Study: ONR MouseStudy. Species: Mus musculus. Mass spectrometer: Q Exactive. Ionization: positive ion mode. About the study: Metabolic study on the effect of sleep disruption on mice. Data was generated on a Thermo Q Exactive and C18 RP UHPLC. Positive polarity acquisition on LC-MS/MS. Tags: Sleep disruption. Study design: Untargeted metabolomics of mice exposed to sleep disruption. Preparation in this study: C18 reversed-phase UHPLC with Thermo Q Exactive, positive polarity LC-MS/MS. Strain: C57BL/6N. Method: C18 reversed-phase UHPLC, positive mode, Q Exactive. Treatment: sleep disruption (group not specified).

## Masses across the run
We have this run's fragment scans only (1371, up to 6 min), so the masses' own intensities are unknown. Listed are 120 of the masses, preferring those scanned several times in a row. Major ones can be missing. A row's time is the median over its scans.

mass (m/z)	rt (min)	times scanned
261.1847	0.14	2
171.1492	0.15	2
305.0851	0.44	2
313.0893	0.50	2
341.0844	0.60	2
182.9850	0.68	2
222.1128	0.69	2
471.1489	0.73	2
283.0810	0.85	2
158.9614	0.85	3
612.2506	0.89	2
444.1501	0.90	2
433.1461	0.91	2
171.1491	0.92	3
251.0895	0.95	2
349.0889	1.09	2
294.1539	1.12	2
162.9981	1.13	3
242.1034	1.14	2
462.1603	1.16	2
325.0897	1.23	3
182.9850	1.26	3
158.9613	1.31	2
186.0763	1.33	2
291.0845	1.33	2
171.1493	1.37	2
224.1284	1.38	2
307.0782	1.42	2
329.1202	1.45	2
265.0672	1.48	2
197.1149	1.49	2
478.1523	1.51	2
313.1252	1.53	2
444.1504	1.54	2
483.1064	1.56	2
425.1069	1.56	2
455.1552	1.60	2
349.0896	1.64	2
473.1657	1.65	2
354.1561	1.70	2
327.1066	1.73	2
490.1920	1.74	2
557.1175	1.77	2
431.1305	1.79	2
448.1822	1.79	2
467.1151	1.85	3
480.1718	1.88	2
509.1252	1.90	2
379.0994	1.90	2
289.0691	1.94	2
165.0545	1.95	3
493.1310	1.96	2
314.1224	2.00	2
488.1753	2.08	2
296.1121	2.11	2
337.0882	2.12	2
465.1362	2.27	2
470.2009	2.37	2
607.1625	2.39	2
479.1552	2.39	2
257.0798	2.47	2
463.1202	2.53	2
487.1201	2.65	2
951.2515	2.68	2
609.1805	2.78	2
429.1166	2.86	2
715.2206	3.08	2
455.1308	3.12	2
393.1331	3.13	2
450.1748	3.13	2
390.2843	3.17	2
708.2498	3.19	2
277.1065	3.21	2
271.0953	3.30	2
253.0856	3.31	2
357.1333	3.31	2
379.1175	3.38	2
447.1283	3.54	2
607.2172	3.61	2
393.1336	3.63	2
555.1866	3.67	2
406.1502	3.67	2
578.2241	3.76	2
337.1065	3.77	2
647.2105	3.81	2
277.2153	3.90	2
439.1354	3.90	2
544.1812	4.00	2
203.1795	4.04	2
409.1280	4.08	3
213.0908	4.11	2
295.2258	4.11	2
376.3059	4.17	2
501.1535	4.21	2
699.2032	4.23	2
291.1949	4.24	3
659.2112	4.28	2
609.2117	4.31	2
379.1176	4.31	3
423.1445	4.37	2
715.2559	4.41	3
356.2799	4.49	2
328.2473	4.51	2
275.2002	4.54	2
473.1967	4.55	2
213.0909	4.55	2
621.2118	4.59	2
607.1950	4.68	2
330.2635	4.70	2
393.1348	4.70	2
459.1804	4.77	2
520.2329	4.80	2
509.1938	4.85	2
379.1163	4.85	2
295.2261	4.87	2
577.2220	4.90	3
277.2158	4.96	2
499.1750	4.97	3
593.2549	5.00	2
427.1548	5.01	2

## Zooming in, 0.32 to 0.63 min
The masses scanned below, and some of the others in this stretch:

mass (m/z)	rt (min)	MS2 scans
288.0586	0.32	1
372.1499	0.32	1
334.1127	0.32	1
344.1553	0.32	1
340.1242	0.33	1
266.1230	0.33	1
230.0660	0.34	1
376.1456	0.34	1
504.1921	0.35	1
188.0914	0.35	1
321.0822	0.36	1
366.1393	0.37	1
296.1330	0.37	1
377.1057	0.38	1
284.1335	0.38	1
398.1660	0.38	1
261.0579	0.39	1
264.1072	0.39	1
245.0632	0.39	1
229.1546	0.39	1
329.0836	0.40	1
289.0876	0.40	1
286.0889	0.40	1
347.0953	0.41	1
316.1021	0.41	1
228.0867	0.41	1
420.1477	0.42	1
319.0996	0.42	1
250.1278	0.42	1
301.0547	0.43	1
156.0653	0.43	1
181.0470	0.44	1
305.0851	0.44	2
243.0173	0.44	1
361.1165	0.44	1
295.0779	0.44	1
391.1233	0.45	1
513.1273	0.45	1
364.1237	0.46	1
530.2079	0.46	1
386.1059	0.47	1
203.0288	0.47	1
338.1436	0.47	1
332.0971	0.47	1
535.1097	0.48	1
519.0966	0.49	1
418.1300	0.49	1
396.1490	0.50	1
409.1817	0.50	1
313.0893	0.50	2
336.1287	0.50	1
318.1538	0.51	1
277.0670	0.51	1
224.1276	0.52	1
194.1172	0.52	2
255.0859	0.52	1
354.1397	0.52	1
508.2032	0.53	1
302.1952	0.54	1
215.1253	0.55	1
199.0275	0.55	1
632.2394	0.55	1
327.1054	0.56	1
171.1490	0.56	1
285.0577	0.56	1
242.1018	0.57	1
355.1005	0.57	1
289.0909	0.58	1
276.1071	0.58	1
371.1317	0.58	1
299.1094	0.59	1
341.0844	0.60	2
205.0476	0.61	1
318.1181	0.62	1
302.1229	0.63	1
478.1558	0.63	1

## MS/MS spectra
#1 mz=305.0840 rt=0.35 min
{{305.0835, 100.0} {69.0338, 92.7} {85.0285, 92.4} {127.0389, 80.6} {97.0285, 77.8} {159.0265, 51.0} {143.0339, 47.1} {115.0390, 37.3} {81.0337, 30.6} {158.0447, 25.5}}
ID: Mass differences fit C6H10O4 to 159.0265. Small ions: 115.0390 C5H7O3+, 85.0285 C4H5O2+. No confident formula. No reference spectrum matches.

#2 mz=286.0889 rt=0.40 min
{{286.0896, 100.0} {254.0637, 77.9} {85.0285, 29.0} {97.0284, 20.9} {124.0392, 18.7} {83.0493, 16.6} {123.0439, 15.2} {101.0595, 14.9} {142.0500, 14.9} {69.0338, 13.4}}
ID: Mass differences fit CH4O to 254.0637. Tentative formulas, best first: C10H17NNaO7+ 0.73; C8H20N3O4S2+ 0.09. If right, neutral C10H17NO7, [M+Na]+. If C10H17NNaO7+: peaks explained: 254.0637 C9H13NNaO6+, 142.0500 C6H8NO3+, 124.0392 C6H6NO2+, 123.0439 C7H7O2+, 101.0595 C5H9O2+, 97.0284 C5H5O2+, 85.0285 C4H5O2+, 83.0493 C5H7O+, 69.0338 C4H5O+. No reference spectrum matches.

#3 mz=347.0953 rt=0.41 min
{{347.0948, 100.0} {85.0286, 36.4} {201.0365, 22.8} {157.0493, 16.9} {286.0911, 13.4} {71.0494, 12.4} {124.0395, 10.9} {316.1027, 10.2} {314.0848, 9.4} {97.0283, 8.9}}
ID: Mass differences fit C6H10O4 to 201.0365. Small ions: 85.0286 C4H5O2+. No confident formula. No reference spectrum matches.

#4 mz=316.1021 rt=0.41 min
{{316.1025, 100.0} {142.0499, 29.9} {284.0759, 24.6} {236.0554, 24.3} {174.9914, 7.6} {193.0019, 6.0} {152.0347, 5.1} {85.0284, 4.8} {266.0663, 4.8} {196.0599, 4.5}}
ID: Tentative composition C13H18NO8+.
Assigned peaks:
- 85.0284 = C4H5O2+
- 142.0499 = C6H8NO3+ (loss of C7H10O5)
- 152.0347 = C7H6NO3+ (loss of C6H12O5)
- 196.0599 = C9H10NO4+ (loss of C4H8O4)
- 236.0554 = C11H10NO5+
- 266.0663 = C12H12NO6+
- 284.0759 = C12H14NO7+ (loss of CH4O)
- 316.1025 = precursor

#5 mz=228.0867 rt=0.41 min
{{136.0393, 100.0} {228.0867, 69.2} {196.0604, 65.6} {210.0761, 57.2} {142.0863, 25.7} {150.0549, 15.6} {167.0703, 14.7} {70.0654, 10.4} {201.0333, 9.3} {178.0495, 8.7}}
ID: Tentative composition C10H14NO5+.
Assigned peaks:
- 70.0654 = C4H8N+ (loss of C6H6O5)
- 136.0393 = C7H6NO2+ (loss of C3H8O3)
- 142.0863 = C7H12NO2+ (loss of C3H2O3)
- 150.0549 = C8H8NO2+ (loss of C2H6O3)
- 167.0703 = C9H11O3+ (loss of CH3NO2)
- 178.0495 = C9H8NO3+
- 196.0604 = C9H10NO4+ (loss of CH4O)
- 210.0761 = C10H12NO4+ (loss of H2O)
- 228.0867 = precursor

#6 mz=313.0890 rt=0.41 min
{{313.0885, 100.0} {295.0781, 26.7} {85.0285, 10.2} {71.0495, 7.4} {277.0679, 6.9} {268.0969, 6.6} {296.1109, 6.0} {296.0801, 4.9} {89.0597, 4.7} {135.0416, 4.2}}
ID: C12H18NaO8+; most likely C12H18O8 as [M+Na]+. No structure assigned.
Assigned peaks:
- 71.0495 = C4H7O+
- 85.0285 = C4H5O2+
- 89.0597 = C4H9O2+
- 135.0416 = C6H8NaO2+ (loss of C6H10O6)
- 295.0781 = C12H16NaO7+ (loss of H2O)
- 313.0885 = precursor
Chance of each structure for C12H18O8 [M+Na]+:
- 0.07 CC(=O)C1(O)C(C)OC(O)C(O)(C(C)=O)C1(O)C(C)=O
- 0.06 O=C1CCCCC(=O)C(O)(C(O)C(O)C(O)CO)C1=O
- 0.06 CC=CC=CC(=O)OC(=O)C(O)C(O)C(O)C(O)CO
- 0.05 CC(=O)C1(O)OC(C)C(O)C(O)(C(C)=O)C1(O)C(C)=O
- 0.76 not listed

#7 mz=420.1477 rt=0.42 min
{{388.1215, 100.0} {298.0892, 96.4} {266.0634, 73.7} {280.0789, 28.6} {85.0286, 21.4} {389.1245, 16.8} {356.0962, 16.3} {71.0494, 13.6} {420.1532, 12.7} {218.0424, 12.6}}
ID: C15H27NNaO11+; most likely C15H27NO11 as [M+Na]+. No structure assigned. This ion alone may not settle the call.
Assigned peaks:
- 71.0494 = C4H7O+
- 85.0286 = C4H5O2+
- 298.0892 = C11H17NNaO7+ (loss of C4H10O4)
- 388.1215 = C14H23NNaO10+ (loss of CH4O)

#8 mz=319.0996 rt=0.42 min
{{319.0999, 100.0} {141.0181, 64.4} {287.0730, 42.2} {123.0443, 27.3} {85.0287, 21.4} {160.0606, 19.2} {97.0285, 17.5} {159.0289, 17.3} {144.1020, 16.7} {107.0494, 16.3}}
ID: Mass differences fit CH4O to 287.0730. Small ions: 85.0287 C4H5O2+. No confident formula. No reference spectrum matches.

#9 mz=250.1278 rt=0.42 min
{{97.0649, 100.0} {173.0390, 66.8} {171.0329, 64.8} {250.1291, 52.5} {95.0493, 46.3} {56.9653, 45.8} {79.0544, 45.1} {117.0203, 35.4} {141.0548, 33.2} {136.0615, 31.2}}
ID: Tentative composition C10H20NO6+. A better scan would help confirm this.

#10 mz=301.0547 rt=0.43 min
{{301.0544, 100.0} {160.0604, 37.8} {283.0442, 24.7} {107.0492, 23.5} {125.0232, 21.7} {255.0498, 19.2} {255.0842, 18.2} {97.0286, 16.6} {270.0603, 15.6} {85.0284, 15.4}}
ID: Tentative composition C12H13O9+.
Assigned peaks:
- 85.0284 = C4H5O2+
- 97.0286 = C5H5O2+
- 107.0492 = C7H7O+ (loss of C5H6O8)
- 125.0232 = C6H5O3+ (loss of C6H8O6)
- 255.0498 = C11H11O7+ (loss of CH2O2)
- 283.0442 = C12H11O8+ (loss of H2O)
- 301.0544 = precursor
Chance of each structure for C12H12O9 [M+H]+:
- 0.05 O=C1C=CC(C(=O)C2(O)OC(CO)C(O)C2O)C(=O)C1=O
- 0.03 O=C(O)c1cc(C2(O)COC3C(O)COC32)c(C(=O)O)o1
- 0.03 O=C1C=C(C(=O)C2(O)OC(CO)C(O)C2O)C(=O)C(=O)C1
- 0.89 not listed

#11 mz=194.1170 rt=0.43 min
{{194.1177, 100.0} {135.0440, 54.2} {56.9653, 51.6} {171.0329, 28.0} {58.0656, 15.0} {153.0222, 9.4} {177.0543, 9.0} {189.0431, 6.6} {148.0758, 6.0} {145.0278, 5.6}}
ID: C11H16NO2+; most likely C11H15NO2 as [M+H]+. No structure assigned.

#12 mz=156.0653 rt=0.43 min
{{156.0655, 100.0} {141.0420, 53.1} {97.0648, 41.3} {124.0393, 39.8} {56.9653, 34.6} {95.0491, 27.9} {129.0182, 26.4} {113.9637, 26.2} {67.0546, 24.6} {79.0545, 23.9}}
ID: Ion formula C7H10NO3+; adduct and structure open.
Assigned peaks:
- 67.0546 = C5H7+ (loss of C2H3NO3)
- 79.0545 = C6H7+ (loss of CH3NO3)
- 95.0491 = C6H7O+ (loss of CH3NO2)
- 97.0648 = C6H9O+ (loss of CHNO2)
- 124.0393 = C6H6NO2+ (loss of CH4O)
- 141.0420 = C6H7NO3+•
- 156.0655 = precursor

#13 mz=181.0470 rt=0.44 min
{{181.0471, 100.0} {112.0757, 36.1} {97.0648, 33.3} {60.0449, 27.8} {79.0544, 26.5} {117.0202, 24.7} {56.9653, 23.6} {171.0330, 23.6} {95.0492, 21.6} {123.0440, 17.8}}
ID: Small ions: 79.0544 C6H7+, 60.0449 C2H6NO+. No confident formula. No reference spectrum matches.

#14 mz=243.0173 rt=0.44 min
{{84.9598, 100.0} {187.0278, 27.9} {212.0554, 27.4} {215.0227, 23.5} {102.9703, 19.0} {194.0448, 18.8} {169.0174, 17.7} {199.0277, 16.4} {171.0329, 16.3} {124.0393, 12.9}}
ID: Probably not a sample metabolite as such: calcium adduct ion, CaC8H11O6+.

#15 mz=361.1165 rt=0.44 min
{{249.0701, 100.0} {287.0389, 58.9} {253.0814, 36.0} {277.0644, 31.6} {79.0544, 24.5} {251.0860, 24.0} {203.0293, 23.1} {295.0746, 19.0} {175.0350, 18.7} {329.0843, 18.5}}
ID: Small ions: 79.0544 C6H7+. No confident formula. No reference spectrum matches.

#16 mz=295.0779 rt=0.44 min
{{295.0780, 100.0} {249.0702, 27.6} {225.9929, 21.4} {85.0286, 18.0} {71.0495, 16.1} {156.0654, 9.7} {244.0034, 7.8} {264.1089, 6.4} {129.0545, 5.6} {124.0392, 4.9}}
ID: Tentative composition C12H16NaO7+. A better scan would help confirm this.

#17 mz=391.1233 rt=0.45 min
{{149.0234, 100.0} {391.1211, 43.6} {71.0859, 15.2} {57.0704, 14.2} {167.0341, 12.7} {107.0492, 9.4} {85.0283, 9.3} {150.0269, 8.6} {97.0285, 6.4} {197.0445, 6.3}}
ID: Small ions: 85.0283 C4H5O2+, 71.0859 C5H11+, 57.0704 C4H9+. No confident formula. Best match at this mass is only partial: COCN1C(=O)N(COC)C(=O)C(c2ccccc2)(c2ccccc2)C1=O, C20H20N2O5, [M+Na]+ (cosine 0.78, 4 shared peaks).

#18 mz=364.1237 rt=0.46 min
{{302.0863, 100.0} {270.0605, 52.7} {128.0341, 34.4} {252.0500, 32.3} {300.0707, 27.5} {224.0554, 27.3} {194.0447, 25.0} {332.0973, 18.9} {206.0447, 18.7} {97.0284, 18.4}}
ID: Mass differences fit CH4O to 332.0973. Small ions: 128.0341 C5H6NO3+. No confident formula. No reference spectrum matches.

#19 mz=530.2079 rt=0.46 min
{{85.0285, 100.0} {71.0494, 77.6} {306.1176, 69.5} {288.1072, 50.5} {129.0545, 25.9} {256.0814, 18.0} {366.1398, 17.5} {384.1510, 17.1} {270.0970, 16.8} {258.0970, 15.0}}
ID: C20H36NO15+; most likely C20H35NO15 as [M+H]+. No structure assigned.
Assigned peaks:
- 71.0494 = C4H7O+
- 85.0285 = C4H5O2+
- 129.0545 = C6H9O3+
- 256.0814 = C11H14NO6+
- 258.0970 = C11H16NO6+
- 270.0970 = C12H16NO6+
- 288.1072 = C12H18NO7+
- 306.1176 = C12H20NO8+
- 366.1398 = C14H24NO10+ (loss of C6H12O5)
- 384.1510 = C14H26NO11+ (loss of C6H10O4)

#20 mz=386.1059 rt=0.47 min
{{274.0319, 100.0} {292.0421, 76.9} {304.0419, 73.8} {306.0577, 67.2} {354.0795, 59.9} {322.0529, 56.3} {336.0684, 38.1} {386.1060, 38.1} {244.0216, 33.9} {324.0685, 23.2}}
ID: Mass differences fit CH4O to 354.0795. Tentative formulas, best first: C14H21NNaO10+ 0.36. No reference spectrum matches.

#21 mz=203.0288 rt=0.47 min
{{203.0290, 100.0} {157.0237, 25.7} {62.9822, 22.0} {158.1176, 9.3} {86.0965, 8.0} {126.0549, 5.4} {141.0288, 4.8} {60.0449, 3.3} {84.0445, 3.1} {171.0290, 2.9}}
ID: Mass differences fit CH2O2 to 157.0237. Small ions: 141.0288 C5H5N2O3+, 60.0449 C2H6NO+. No confident formula. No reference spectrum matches.

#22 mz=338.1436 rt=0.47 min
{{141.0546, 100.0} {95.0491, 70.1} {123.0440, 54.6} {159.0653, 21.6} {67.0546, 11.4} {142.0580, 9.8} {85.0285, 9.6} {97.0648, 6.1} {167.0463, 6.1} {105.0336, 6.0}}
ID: C13H24NO9+; most likely C13H20O9 as [M+NH4]+. No structure assigned.
Assigned peaks:
- 67.0546 = C5H7+
- 85.0285 = C4H5O2+
- 95.0491 = C6H7O+
- 97.0648 = C6H9O+
- 105.0336 = C7H5O+
- 123.0440 = C7H7O2+
- 141.0546 = C7H9O3+ (loss of C6H15NO6)
- 159.0653 = C7H11O4+ (loss of C6H13NO5)

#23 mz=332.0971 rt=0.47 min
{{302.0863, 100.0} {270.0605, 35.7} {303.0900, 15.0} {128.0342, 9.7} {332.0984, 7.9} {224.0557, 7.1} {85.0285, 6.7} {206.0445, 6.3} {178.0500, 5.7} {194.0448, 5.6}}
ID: Tentative composition C13H18NO9+.
Assigned peaks:
- 85.0285 = C4H5O2+
- 128.0342 = C5H6NO3+
- 178.0500 = C9H8NO3+ (loss of C4H10O6)
- 194.0448 = C9H8NO4+ (loss of C4H10O5)
- 206.0445 = C10H8NO4+
- 224.0557 = C10H10NO5+ (loss of C3H8O4)
- 270.0605 = C11H12NO7+ (loss of C2H6O2)
- 302.0863 = C12H16NO8+ (loss of CH2O)
- 332.0984 = precursor

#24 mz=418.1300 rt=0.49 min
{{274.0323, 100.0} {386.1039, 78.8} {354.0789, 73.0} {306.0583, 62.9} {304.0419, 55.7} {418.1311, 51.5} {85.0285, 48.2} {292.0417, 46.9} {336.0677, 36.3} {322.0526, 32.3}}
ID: Mass differences fit CH4O to 386.1039. Small ions: 85.0285 C4H5O2+. No confident formula. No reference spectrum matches.

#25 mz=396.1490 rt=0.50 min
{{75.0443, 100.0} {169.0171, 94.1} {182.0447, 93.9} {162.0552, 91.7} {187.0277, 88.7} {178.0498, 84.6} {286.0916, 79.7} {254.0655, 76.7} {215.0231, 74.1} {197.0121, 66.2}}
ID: C15H26NO11+; most likely C15H25NO11 as [M+H]+. No structure assigned. A better scan would help confirm this.
Assigned peaks:
- 75.0443 = C3H7O2+
- 162.0552 = C9H8NO2+
- 178.0498 = C9H8NO3+
- 182.0447 = C8H8NO4+
- 286.0916 = C12H16NO7+

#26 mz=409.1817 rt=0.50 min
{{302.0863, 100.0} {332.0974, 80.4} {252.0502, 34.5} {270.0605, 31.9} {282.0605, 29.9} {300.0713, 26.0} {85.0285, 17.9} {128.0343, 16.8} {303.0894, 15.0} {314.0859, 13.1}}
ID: Tentative composition C16H29N2O10+. A better scan would help confirm this.

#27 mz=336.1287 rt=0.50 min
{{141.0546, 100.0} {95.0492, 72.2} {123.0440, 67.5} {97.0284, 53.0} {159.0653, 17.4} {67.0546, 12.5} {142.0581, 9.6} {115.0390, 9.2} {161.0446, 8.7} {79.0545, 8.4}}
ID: C13H22NO9+; most likely C13H18O9 as [M+NH4]+. No structure assigned.
Assigned peaks:
- 67.0546 = C5H7+
- 79.0545 = C6H7+
- 95.0492 = C6H7O+
- 97.0284 = C5H5O2+
- 115.0390 = C5H7O3+
- 123.0440 = C7H7O2+
- 141.0546 = C7H9O3+ (loss of C6H13NO6)
- 159.0653 = C7H11O4+ (loss of C6H11NO5)
- 161.0446 = C6H9O5+ (loss of C7H13NO4)

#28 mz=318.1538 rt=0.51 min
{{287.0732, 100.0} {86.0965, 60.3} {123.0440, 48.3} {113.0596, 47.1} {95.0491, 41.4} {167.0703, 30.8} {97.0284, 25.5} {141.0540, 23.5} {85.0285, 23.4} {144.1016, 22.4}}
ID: Tentative composition C14H24NO7+.
Assigned peaks:
- 85.0285 = C4H5O2+
- 86.0965 = C5H12N+
- 95.0491 = C6H7O+
- 97.0284 = C5H5O2+
- 113.0596 = C6H9O2+
- 123.0440 = C7H7O2+ (loss of C7H17NO5)
- 141.0540 = C7H9O3+ (loss of C7H15NO4)
- 144.1016 = C7H14NO2+ (loss of C7H10O5)
- 167.0703 = C9H11O3+ (loss of C5H13NO4)

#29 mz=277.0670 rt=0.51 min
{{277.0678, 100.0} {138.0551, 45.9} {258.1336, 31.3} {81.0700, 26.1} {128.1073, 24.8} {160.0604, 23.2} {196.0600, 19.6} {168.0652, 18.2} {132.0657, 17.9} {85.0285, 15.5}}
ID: Small ions: 132.0657 C5H10NO3+, 85.0285 C4H5O2+, 81.0700 C6H9+. No confident formula. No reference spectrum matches.

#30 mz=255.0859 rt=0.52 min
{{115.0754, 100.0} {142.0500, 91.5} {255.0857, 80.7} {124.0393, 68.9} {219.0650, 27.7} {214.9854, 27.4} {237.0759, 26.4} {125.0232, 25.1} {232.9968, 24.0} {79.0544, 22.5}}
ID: Tentative composition C12H15O6+.
Assigned peaks:
- 79.0544 = C6H7+ (loss of C6H8O6)
- 115.0754 = C6H11O2+ (loss of C6H4O4)
- 125.0232 = C6H5O3+ (loss of C6H10O3)
- 219.0650 = C12H11O4+ (loss of 2 H2O)
- 237.0759 = C12H13O5+ (loss of H2O)
- 255.0857 = precursor
Chance of each structure for C12H14O6 [M+H]+:
- 0.05 CC1OC1c1cc2c(c(=O)o1)C(O)C(O)C(C)O2
- 0.04 COc1cc(CCC(=O)O)cc(CC(=O)O)c1O
- 0.04 4-(4-hydroxy-6-oxo-5-propanoylpyran-2-yl)butanoic acid, CCC(=O)c1c(O)cc(CCCC(=O)O)oc1=O
- 0.04 Csypyrone B3, CC(=O)c1c(O)cc(CCCCC(=O)O)oc1=O
- 0.83 not listed

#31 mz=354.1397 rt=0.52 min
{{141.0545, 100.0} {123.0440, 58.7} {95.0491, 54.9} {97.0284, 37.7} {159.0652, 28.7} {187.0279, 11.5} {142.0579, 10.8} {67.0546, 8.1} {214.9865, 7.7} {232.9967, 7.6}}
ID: Tentative composition C13H24NO10+. This ion alone may not settle the call.
Assigned peaks:
- 67.0546 = C5H7+
- 95.0491 = C6H7O+
- 97.0284 = C5H5O2+
- 123.0440 = C7H7O2+
- 141.0545 = C7H9O3+
- 159.0652 = C7H11O4+ (loss of C6H13NO6)

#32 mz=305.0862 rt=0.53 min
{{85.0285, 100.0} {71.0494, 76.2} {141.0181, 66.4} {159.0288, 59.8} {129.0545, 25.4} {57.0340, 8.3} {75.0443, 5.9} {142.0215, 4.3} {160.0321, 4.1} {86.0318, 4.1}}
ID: C12H17O9+; most likely C12H16O9 as [M+H]+. No structure assigned.
Assigned peaks:
- 57.0340 = C3H5O+
- 71.0494 = C4H7O+
- 75.0443 = C3H7O2+
- 85.0285 = C4H5O2+
- 129.0545 = C6H9O3+ (loss of C6H8O6)
- 141.0181 = C6H5O4+ (loss of C6H12O5)
- 159.0288 = C6H7O5+ (loss of C6H10O4)

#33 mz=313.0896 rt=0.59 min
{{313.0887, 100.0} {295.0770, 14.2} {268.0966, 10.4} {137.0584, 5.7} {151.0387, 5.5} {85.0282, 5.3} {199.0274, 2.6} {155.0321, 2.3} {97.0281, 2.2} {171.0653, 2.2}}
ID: Tentative composition C12H18NaO8+.
Assigned peaks:
- 85.0282 = C4H5O2+
- 97.0281 = C5H5O2+
- 137.0584 = C6H10NaO2+ (loss of C6H8O6)
- 151.0387 = C8H7O3+
- 155.0321 = C5H8NaO4+ (loss of C7H10O4)
- 171.0653 = C8H11O4+ (loss of C4H7NaO4)
- 295.0770 = C12H16NaO7+ (loss of H2O)
- 313.0887 = precursor

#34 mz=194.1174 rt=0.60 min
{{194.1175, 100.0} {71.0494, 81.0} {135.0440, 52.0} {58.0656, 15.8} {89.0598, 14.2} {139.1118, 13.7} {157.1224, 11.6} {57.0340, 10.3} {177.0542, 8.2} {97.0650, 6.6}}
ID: Ion formula C11H16NO2+; adduct and structure open.
Assigned peaks:
- 57.0340 = C3H5O+ (loss of C8H11NO)
- 58.0656 = C3H8N+ (loss of C8H8O2)
- 71.0494 = C4H7O+ (loss of C7H9NO)
- 97.0650 = C6H9O+ (loss of C5H7NO)
- 135.0440 = C8H7O2+ (loss of C3H9N)
- 139.1118 = C9H15O+ (loss of C2HNO)
- 194.1175 = precursor
Chance of each structure for C11H16NO2 [M]+:
- 0.16 (4-carboxyphenyl)methyl-trimethylazanium, C[N+](C)(C)Cc1ccc(C(=O)O)cc1
- 0.03 C[N+](C)(C)CC(=O)c1ccc(O)cc1 (in silico)
- 0.81 not listed

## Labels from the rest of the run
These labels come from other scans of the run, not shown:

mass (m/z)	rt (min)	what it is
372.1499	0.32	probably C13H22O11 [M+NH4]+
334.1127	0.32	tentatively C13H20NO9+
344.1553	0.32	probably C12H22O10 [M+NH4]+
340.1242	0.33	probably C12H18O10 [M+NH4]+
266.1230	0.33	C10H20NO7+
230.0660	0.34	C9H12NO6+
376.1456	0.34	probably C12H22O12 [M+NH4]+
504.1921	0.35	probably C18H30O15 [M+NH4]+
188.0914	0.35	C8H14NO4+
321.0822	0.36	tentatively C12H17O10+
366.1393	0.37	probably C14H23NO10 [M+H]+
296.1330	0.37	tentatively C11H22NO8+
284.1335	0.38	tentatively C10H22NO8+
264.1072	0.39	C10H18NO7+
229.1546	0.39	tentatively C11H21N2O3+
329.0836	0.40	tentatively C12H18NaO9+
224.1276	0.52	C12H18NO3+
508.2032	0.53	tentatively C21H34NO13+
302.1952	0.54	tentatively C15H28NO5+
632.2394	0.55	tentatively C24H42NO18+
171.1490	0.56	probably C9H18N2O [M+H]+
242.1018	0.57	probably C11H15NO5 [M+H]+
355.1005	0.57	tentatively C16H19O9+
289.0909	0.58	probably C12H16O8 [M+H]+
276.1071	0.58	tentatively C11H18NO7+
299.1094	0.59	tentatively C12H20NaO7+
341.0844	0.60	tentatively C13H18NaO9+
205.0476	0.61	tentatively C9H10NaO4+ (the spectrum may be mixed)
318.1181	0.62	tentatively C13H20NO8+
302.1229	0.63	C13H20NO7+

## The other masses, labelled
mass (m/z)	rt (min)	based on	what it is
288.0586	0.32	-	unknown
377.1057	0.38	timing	probably [M+Na]+ of the molecule that gives 372.1499 (C13H22O11)
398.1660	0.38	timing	probably [M+H]+ of the molecule that gives 420.1477 (C15H27NO11)
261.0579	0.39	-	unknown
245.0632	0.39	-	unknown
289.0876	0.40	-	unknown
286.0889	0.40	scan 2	unknown
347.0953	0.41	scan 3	unknown
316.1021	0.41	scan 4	tentatively C13H18NO8+
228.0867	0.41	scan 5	tentatively C10H14NO5+
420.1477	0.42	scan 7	probably C15H27NO11 [M+Na]+
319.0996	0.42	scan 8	unknown
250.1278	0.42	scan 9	tentatively C10H20NO6+
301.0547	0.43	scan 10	tentatively C12H13O9+
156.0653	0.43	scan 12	C7H10NO3+
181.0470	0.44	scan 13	unknown
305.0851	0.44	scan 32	probably C12H16O9 [M+H]+
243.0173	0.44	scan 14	probably a calcium adduct ion
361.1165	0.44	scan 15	unknown
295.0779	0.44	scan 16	tentatively C12H16NaO7+
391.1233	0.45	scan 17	unknown
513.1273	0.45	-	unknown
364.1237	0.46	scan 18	unknown
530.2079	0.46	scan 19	probably C20H35NO15 [M+H]+
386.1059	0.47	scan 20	unknown
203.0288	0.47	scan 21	unknown
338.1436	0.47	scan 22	probably C13H20O9 [M+NH4]+
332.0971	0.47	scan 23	tentatively C13H18NO9+
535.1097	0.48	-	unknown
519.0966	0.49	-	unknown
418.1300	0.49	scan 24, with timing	probably [M+Na]+ of the molecule that gives 396.1490 (C15H25NO11)
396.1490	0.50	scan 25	probably C15H25NO11 [M+H]+
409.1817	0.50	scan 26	tentatively C16H29N2O10+
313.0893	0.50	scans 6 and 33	probably C12H18O8 [M+Na]+
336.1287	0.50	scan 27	probably C13H18O9 [M+NH4]+
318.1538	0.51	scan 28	tentatively C14H24NO7+
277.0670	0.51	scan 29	unknown
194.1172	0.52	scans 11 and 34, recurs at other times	probably C11H15NO2 [M+H]+ (perhaps background, or a peak's tail)
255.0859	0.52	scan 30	tentatively C12H15O6+
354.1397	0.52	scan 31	tentatively C13H24NO10+
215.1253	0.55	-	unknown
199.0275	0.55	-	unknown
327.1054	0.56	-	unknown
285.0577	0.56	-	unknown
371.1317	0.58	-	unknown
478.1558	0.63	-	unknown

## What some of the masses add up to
- At 0.32 min, 2 masses probably come from one molecule, C13H22O11: 372.1499 [M+NH4]+ and 377.1057 [M+Na]+.
- At 0.42 min, 2 masses probably come from one molecule, C15H27NO11: 420.1477 [M+Na]+ and 398.1660 [M+H]+.
- At 0.50 min, 2 masses probably come from one molecule, C15H25NO11: 396.1490 [M+H]+ and 418.1300 [M+Na]+.